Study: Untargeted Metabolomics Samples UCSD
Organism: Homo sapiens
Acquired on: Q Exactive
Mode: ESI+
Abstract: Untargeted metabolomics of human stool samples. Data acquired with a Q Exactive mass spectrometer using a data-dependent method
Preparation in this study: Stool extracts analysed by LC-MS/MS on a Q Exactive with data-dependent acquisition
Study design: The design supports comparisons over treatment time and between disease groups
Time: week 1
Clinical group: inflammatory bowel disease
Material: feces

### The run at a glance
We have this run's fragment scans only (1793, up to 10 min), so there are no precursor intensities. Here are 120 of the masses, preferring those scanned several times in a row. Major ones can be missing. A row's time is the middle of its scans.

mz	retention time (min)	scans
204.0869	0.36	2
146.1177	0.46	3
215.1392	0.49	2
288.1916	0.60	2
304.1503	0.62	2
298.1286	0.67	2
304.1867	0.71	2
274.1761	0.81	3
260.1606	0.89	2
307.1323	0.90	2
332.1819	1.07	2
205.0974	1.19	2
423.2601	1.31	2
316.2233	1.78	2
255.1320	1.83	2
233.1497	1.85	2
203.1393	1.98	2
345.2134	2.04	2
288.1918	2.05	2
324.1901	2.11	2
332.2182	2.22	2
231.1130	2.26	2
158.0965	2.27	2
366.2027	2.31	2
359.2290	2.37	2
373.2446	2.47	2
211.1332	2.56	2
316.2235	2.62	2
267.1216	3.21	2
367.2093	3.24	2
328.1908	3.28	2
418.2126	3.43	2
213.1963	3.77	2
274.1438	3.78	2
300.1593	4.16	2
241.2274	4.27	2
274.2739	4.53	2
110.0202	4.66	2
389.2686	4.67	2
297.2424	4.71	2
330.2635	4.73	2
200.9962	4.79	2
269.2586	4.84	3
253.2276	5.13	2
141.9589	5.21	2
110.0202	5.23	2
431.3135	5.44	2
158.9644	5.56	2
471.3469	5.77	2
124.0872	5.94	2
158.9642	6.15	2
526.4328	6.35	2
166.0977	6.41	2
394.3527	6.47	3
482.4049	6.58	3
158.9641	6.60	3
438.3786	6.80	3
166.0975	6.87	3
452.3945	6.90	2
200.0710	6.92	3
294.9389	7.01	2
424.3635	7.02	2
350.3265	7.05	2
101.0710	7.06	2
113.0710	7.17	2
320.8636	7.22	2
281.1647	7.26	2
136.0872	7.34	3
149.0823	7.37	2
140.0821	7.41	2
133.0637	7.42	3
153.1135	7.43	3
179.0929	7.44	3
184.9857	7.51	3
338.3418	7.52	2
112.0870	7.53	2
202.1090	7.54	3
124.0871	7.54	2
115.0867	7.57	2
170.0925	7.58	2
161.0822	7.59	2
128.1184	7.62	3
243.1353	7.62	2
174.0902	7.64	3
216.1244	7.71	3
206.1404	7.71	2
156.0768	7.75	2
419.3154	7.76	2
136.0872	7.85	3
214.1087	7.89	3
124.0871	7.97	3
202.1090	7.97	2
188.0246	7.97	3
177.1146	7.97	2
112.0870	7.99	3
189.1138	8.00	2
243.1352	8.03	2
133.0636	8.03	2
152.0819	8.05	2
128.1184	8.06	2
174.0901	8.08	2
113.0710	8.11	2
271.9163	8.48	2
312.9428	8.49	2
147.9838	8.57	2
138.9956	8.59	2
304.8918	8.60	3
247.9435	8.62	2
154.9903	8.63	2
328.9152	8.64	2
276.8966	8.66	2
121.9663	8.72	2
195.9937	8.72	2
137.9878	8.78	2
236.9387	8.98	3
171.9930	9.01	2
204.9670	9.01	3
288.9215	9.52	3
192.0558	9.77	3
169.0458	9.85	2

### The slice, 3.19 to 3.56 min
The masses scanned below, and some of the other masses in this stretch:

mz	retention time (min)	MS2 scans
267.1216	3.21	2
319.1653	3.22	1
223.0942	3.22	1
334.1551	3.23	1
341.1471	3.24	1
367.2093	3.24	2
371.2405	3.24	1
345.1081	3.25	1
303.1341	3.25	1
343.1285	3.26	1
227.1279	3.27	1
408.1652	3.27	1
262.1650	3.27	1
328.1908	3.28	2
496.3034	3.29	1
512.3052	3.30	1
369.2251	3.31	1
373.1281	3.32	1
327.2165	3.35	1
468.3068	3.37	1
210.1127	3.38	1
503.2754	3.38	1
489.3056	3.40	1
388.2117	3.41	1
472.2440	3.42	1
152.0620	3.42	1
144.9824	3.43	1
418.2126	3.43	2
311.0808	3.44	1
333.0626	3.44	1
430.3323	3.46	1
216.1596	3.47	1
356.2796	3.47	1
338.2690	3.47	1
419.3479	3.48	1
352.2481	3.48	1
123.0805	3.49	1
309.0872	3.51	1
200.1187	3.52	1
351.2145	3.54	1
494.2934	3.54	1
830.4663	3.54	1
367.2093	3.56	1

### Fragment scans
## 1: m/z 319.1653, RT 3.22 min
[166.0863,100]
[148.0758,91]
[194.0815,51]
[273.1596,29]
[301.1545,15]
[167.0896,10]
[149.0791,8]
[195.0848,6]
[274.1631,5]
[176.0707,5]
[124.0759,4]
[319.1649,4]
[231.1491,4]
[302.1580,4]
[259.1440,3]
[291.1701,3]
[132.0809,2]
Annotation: Likely formula C17H22N2O4 ([M+H]+, ion C17H23N2O4+). Estimated probability 0.96.
Fragment ions:
  319.1649 C17H23N2O4+ (precursor)
  301.1545 C17H21N2O3+ (loss of H2O)
  273.1596 C16H21N2O2+ (loss of CH2O2)
  194.0815 C10H12NO3+
  176.0707 C10H10NO2+
  166.0863 C9H12NO2+
  148.0758 C9H10NO+
  124.0759 C7H10NO+

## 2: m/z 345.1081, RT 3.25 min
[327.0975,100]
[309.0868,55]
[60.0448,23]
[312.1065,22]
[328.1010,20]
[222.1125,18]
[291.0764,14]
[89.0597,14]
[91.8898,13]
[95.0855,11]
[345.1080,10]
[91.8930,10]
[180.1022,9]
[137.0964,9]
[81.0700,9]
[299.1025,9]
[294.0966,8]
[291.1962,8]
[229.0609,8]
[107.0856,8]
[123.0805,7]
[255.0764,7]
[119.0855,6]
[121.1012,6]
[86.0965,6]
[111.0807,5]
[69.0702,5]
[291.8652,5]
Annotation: Ion formula probably C17H17N2O6+. Estimated probability 0.80.
Fragment ions:
  345.1080 C17H17N2O6+ (precursor)
  327.0975 C17H15N2O5+ (loss of H2O)
  309.0868 C17H13N2O4+ (loss of 2 H2O)
  299.1025 C16H15N2O4+ (loss of CH2O2)
  291.0764 C17H11N2O3+ (loss of 3 H2O)
  255.0764 C14H11N2O3+ (loss of C3H6O3)
  229.0609 C12H9N2O3+
  137.0964 C9H13O+
  123.0805 C8H11O+
  121.1012 C9H13+
  119.0855 C9H11+
  111.0807 C7H11O+
  107.0856 C8H11+
  95.0855 C7H11+
  89.0597 C4H9O2+
  81.0700 C6H9+
  69.0702 C5H9+
  60.0448 C2H6NO+

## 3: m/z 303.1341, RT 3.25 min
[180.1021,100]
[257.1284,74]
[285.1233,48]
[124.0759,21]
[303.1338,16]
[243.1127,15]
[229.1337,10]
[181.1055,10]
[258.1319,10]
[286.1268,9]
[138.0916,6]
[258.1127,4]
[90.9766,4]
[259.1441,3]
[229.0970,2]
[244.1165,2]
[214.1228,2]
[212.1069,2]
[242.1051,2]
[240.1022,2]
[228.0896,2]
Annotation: Composition C16H19N2O4+; not identified further. Estimated probability 0.99.
Fragment ions:
  303.1338 C16H19N2O4+ (precursor)
  285.1233 C16H17N2O3+ (loss of H2O)
  257.1284 C15H17N2O2+ (loss of CH2O2)
  243.1127 C14H15N2O2+ (loss of C2H4O2)
  229.1337 C14H17N2O+ (loss of C2H2O3)
  180.1021 C10H14NO2+
  138.0916 C8H12NO+
  124.0759 C7H10NO+

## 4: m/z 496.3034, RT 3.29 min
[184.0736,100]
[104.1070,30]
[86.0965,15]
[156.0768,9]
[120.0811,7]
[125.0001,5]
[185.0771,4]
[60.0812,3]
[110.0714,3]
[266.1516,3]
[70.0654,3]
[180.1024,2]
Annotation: [M+H]+ of PC 15:0, C23H46NO8P. Estimated probability 0.92.
Fragment ions:
  184.0736 C5H15NO4P+
  125.0001 C2H6O4P+
  120.0811 C8H10N+
  104.1070 C5H14NO+
  86.0965 C5H12N+

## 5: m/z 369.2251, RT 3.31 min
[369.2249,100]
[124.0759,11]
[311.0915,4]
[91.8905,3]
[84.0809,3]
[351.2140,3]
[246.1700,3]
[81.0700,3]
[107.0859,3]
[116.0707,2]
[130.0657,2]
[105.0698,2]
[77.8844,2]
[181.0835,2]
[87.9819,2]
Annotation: Mass differences fit H2O to 351.2140. By mass alone: 130.0657 C9H8N+, 124.0759 C7H10NO+, 116.0707 C5H10NO2+, 107.0859 C8H11+, 105.0698 C8H9+, 84.0809 C5H10N+, 81.0700 C6H9+.

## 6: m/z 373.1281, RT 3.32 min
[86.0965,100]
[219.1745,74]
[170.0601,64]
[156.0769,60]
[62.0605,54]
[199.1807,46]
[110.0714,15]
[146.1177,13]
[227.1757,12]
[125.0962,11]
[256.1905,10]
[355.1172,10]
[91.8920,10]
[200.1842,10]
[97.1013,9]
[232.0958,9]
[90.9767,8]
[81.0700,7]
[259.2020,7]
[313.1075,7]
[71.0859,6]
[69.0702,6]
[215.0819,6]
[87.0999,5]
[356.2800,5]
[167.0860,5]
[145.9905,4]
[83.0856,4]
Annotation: By mass alone: 156.0769 C6H10N3O2+, 146.1177 C7H16NO2+, 125.0962 C8H13O+, 110.0714 C5H8N3+, 97.1013 C7H13+, 86.0965 C5H12N+, 81.0700 C6H9+, 71.0859 C5H11+, 69.0702 C5H9+, 62.0605 C2H8NO+.

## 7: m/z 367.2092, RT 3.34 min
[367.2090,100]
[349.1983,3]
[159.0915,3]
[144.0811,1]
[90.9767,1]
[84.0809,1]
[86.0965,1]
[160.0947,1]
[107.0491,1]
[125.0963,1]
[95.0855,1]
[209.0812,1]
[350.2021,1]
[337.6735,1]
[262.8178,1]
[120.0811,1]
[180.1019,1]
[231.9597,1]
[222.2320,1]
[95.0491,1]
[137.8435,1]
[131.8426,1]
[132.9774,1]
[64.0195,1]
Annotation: Mass differences fit H2O to 349.1983. Formula candidates: C16H27N6O4+ 0.69. If right, neutral C16H26N6O4, [M+H]+. Assuming C16H27N6O4+: assigned ions: 349.1983 C16H25N6O3+, 209.0812 C11H13O4+, 180.1019 C10H14NO2+, 159.0915 C10H11N2+, 144.0811 C10H10N+, 125.0963 C8H13O+, 120.0811 C8H10N+, 107.0491 C7H7O+, 95.0855 C7H11+, 95.0491 C6H7O+, 86.0965 C5H12N+, 84.0809 C5H10N+.

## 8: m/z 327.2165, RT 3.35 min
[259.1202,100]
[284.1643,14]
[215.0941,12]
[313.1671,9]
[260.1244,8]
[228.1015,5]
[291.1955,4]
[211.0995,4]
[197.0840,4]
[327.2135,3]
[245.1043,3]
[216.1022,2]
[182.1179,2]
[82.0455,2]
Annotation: Composition C18H31O5+; not identified further. This scan alone may not settle the call. Some main peaks are unassigned, so the spectrum may be mixed.

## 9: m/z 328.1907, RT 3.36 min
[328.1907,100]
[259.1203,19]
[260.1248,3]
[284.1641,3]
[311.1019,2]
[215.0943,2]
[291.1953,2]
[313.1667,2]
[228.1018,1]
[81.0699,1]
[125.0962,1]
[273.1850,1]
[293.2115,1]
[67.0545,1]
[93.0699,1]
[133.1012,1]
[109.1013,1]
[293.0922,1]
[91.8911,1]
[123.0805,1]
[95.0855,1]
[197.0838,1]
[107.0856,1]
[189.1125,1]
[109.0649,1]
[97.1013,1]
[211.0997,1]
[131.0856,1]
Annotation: Composition C20H26NO3+; not identified further. Estimated probability 0.98.
Fragment ions:
  328.1907 C20H26NO3+ (precursor)
  284.1641 C18H22NO2+ (loss of C2H4O)
  273.1850 C18H25O2+ (loss of C2HNO)
  259.1203 C15H17NO3+•
  228.1018 C14H14NO2+
  215.0943 C13H13NO2+•
  133.1012 C10H13+
  125.0962 C8H13O+
  123.0805 C8H11O+
  109.1013 C8H13+
  93.0699 C7H9+
  81.0699 C6H9+
  67.0545 C5H7+

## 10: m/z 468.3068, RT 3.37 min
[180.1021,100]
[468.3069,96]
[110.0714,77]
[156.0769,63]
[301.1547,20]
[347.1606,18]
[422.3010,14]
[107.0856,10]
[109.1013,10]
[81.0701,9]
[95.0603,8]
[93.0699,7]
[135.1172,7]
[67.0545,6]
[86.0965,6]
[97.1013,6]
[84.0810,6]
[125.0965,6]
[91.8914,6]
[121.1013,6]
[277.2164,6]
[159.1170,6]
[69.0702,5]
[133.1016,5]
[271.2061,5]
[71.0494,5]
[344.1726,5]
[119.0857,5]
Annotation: Ion formula probably C24H42N3O6+. Estimated probability 0.52.
Fragment ions:
  468.3069 C24H42N3O6+ (precursor)
  422.3010 C23H40N3O4+ (loss of CH2O2)
  277.2164 C18H29O2+
  271.2061 C19H27O+
  180.1021 C10H14NO2+
  159.1170 C12H15+
  156.0769 C6H10N3O2+
  135.1172 C10H15+
  133.1016 C10H13+
  125.0965 C8H13O+
  121.1013 C9H13+
  119.0857 C9H11+
  110.0714 C5H8N3+
  109.1013 C8H13+
  107.0856 C8H11+
  97.1013 C7H13+
  95.0603 C5H7N2+
  93.0699 C7H9+
  86.0965 C5H12N+
  84.0810 C5H10N+
  81.0701 C6H9+
  71.0494 C4H7O+
  69.0702 C5H9+
  67.0545 C5H7+

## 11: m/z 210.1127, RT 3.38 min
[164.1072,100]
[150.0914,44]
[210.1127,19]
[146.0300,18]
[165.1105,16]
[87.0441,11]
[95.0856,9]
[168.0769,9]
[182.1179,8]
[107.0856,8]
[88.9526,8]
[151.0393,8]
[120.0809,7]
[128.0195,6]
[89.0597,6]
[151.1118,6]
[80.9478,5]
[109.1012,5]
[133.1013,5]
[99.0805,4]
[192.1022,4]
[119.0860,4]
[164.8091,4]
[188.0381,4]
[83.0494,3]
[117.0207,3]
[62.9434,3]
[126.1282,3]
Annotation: Likely formula C11H15NO3 ([M+H]+, ion C11H16NO3+). Estimated probability 0.81.
Fragment ions:
  210.1127 C11H16NO3+ (precursor)
  192.1022 C11H14NO2+ (loss of H2O)
  182.1179 C10H16NO2+ (loss of CO)
  164.1072 C10H14NO+ (loss of CH2O2)
  151.1118 C10H15O+ (loss of CHNO2)
  151.0393 C8H7O3+ (loss of C3H9N)
  150.0914 C9H12NO+ (loss of C2H4O2)
  133.1013 C10H13+ (loss of CH3NO3)
  120.0809 C8H10N+ (loss of C3H6O3)
  119.0860 C9H11+ (loss of C2H5NO3)
  109.1012 C8H13+
  107.0856 C8H11+
  99.0805 C6H11O+
  95.0856 C7H11+
  87.0441 C4H7O2+

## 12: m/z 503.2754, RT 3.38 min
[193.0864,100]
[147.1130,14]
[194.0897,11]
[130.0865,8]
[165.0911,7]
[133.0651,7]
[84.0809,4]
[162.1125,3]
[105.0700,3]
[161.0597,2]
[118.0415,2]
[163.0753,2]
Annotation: Formula candidates: C27H39N2O7+ 0.62. Assuming C27H39N2O7+: peaks explained: 193.0864 C11H13O3+, 165.0911 C10H13O2+, 147.1130 C6H15N2O2+, 133.0651 C9H9O+, 130.0865 C6H12NO2+.

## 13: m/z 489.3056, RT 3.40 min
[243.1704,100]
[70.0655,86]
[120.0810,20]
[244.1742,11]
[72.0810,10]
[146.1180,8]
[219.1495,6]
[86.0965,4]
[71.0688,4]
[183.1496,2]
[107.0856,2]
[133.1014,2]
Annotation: Composition C26H41N4O5+; not identified further. Estimated probability 0.99. Likely class: Polypeptides.
Fragment ions:
  243.1704 C12H23N2O3+
  219.1495 C13H19N2O+
  146.1180 C7H16NO2+
  120.0810 C8H10N+
  86.0965 C5H12N+
  72.0810 C4H10N+
  70.0655 C4H8N+

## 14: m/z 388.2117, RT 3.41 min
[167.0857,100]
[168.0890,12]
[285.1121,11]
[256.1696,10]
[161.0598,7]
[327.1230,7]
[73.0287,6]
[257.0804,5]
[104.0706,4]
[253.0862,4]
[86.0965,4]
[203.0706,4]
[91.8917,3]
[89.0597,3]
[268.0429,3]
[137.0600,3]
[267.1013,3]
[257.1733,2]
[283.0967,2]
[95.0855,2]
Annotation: Composition C22H30NO5+; not identified further. Estimated probability 0.98.
Fragment ions:
  285.1121 C17H17O4+
  257.0804 C15H13O4+
  256.1696 C17H22NO+
  167.0857 C13H11+
  161.0598 C10H9O2+
  104.0706 C4H10NO2+
  73.0287 C3H5O2+

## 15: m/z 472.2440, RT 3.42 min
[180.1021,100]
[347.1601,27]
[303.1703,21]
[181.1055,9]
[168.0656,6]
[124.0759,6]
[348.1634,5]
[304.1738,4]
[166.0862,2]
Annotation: By mass alone: 168.0656 C8H10NO3+, 124.0759 C7H10NO+. Formula candidates: C25H34N3O6+ 0.42.

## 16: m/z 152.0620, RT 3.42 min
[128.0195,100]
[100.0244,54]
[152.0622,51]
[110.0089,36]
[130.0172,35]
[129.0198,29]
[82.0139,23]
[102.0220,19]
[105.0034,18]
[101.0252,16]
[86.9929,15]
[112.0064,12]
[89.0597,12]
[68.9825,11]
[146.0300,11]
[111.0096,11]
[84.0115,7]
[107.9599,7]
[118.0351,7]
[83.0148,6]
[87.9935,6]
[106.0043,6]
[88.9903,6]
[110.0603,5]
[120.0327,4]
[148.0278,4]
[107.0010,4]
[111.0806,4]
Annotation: By mass alone: 89.0597 C4H9O2+.

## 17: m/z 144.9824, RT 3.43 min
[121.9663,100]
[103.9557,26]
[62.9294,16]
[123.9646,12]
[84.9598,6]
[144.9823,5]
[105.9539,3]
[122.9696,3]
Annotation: Likely inorganic or metal-containing ion. Estimated probability 0.80.

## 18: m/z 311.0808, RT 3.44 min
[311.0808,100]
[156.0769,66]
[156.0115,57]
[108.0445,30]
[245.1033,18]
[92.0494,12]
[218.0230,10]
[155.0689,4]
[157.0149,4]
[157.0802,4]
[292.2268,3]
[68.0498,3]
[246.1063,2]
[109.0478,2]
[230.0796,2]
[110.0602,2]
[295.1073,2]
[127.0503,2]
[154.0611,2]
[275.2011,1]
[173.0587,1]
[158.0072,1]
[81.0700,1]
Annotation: [M+H]+ of Sulfadimethoxine (C12H14N4O4S); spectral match. COc1cc(NS(=O)(=O)c2ccc(N)cc2)nc(OC)n1 Alternative with the same formula: Sulfadoxine (COc1ncnc(NS(=O)(=O)c2ccc(N)cc2)c1OC).
Fragment ions:
  311.0808 C12H15N4O4S+ (precursor)
  245.1033 C12H13N4O2+ (loss of H2O2S)
  218.0230 C6H8N3O4S+ (loss of C6H7N)
  156.0769 C6H10N3O2+
  156.0115 C6H6NO2S+
  154.0611 C6H8N3O2+
  127.0503 C5H7N2O2+
  110.0602 C6H8NO+
  108.0445 C6H6NO+
  92.0494 C6H6N+

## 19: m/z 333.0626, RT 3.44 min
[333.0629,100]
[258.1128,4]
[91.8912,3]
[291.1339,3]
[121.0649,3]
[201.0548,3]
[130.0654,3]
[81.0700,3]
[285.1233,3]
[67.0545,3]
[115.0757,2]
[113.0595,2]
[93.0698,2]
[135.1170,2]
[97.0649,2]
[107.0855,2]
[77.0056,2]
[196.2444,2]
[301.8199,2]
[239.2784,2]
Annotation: Appears at about the same time as scan 18, and together they fit one molecule, C12H14N4O4S, as [M+H]+ there and [M+Na]+ here. The ion is then C12H14N4NaO4S+.
Fragment ions:
  333.0629 C12H14N4NaO4S+ (precursor)
  130.0654 C9H8N+
  121.0649 C8H9O+
  115.0757 C6H11O2+
  113.0595 C6H9O2+
  107.0855 C8H11+
  97.0649 C6H9O+
  93.0698 C7H9+
  81.0700 C6H9+
  77.0056 C2H5OS+
  67.0545 C5H7+

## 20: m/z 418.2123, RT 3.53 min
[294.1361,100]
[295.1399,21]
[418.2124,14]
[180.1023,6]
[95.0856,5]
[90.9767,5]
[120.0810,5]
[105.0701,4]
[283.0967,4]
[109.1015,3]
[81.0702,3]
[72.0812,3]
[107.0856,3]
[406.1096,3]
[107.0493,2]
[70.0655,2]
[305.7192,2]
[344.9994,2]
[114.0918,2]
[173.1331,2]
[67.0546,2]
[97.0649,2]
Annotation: By mass alone: 120.0810 C8H10N+, 95.0856 C7H11+. Formula candidates: C25H28N3O3+ 0.39.

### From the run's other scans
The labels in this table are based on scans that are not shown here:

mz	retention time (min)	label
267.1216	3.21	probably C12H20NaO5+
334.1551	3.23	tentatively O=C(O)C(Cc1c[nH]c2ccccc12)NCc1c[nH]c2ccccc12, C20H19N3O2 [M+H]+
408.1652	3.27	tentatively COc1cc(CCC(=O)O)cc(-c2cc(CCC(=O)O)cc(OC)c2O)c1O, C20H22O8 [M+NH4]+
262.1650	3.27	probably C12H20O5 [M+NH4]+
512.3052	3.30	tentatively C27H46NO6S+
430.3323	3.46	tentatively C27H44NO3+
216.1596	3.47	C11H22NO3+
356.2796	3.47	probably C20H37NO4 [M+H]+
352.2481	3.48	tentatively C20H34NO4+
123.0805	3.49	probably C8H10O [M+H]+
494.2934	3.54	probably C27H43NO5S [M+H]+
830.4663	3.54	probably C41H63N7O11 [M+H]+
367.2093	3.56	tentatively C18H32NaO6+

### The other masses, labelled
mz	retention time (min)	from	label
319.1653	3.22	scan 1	probably C17H22N2O4 [M+H]+
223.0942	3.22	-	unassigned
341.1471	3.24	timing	probably [M+Na]+ of the molecule that gives 319.1653 (C17H22N2O4)
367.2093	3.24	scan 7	unassigned
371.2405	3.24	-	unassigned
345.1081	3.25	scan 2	tentatively C17H17N2O6+
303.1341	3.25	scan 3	C16H19N2O4+
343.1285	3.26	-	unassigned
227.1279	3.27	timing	probably [M+H-H2O]+ of the molecule that gives 262.1650 (C12H20O5)
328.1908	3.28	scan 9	C20H26NO3+
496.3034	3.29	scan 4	PC 15:0, C23H46NO8P [M+H]+
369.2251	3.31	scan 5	unassigned
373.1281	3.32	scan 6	unassigned
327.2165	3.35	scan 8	probably C18H31O5+ (the spectrum may be mixed)
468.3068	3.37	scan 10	tentatively C24H42N3O6+
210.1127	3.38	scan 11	probably C11H15NO3 [M+H]+
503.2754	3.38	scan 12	unassigned
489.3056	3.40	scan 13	C26H41N4O5+
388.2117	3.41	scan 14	C22H30NO5+
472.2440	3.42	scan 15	unassigned
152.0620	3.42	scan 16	unassigned
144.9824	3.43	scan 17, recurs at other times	probably an inorganic or metal-containing ion (perhaps background, or a peak's tail)
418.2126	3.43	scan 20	unassigned
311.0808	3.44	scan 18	putatively Sulfadimethoxine or an isomer, C12H14N4O4S [M+H]+, often an added standard
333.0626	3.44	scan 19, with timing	probably [M+Na]+ of the molecule that gives 311.0808 (putatively Sulfadimethoxine or an isomer), often an added standard
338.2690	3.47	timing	probably [M+H-H2O]+ of the molecule that gives 356.2796 (C20H37NO4)
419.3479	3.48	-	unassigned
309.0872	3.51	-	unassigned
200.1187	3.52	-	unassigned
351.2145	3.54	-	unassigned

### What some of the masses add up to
- At 3.22 min, 2 masses probably come from one molecule, C17H22N2O4: 319.1653 [M+H]+ and 341.1471 [M+Na]+.
- At 3.27 min, 2 masses probably come from one molecule, C12H20O5: 262.1650 [M+NH4]+ and 227.1279 [M+H-H2O]+.
- At 3.44 min, 2 masses probably come from one molecule, putatively Sulfadimethoxine or an isomer (C12H14N4O4S), often an added standard: 311.0808 [M+H]+ and 333.0626 [M+Na]+.
- At 3.47 min, 2 masses probably come from one molecule, C20H37NO4: 356.2796 [M+H]+ and 338.2690 [M+H-H2O]+.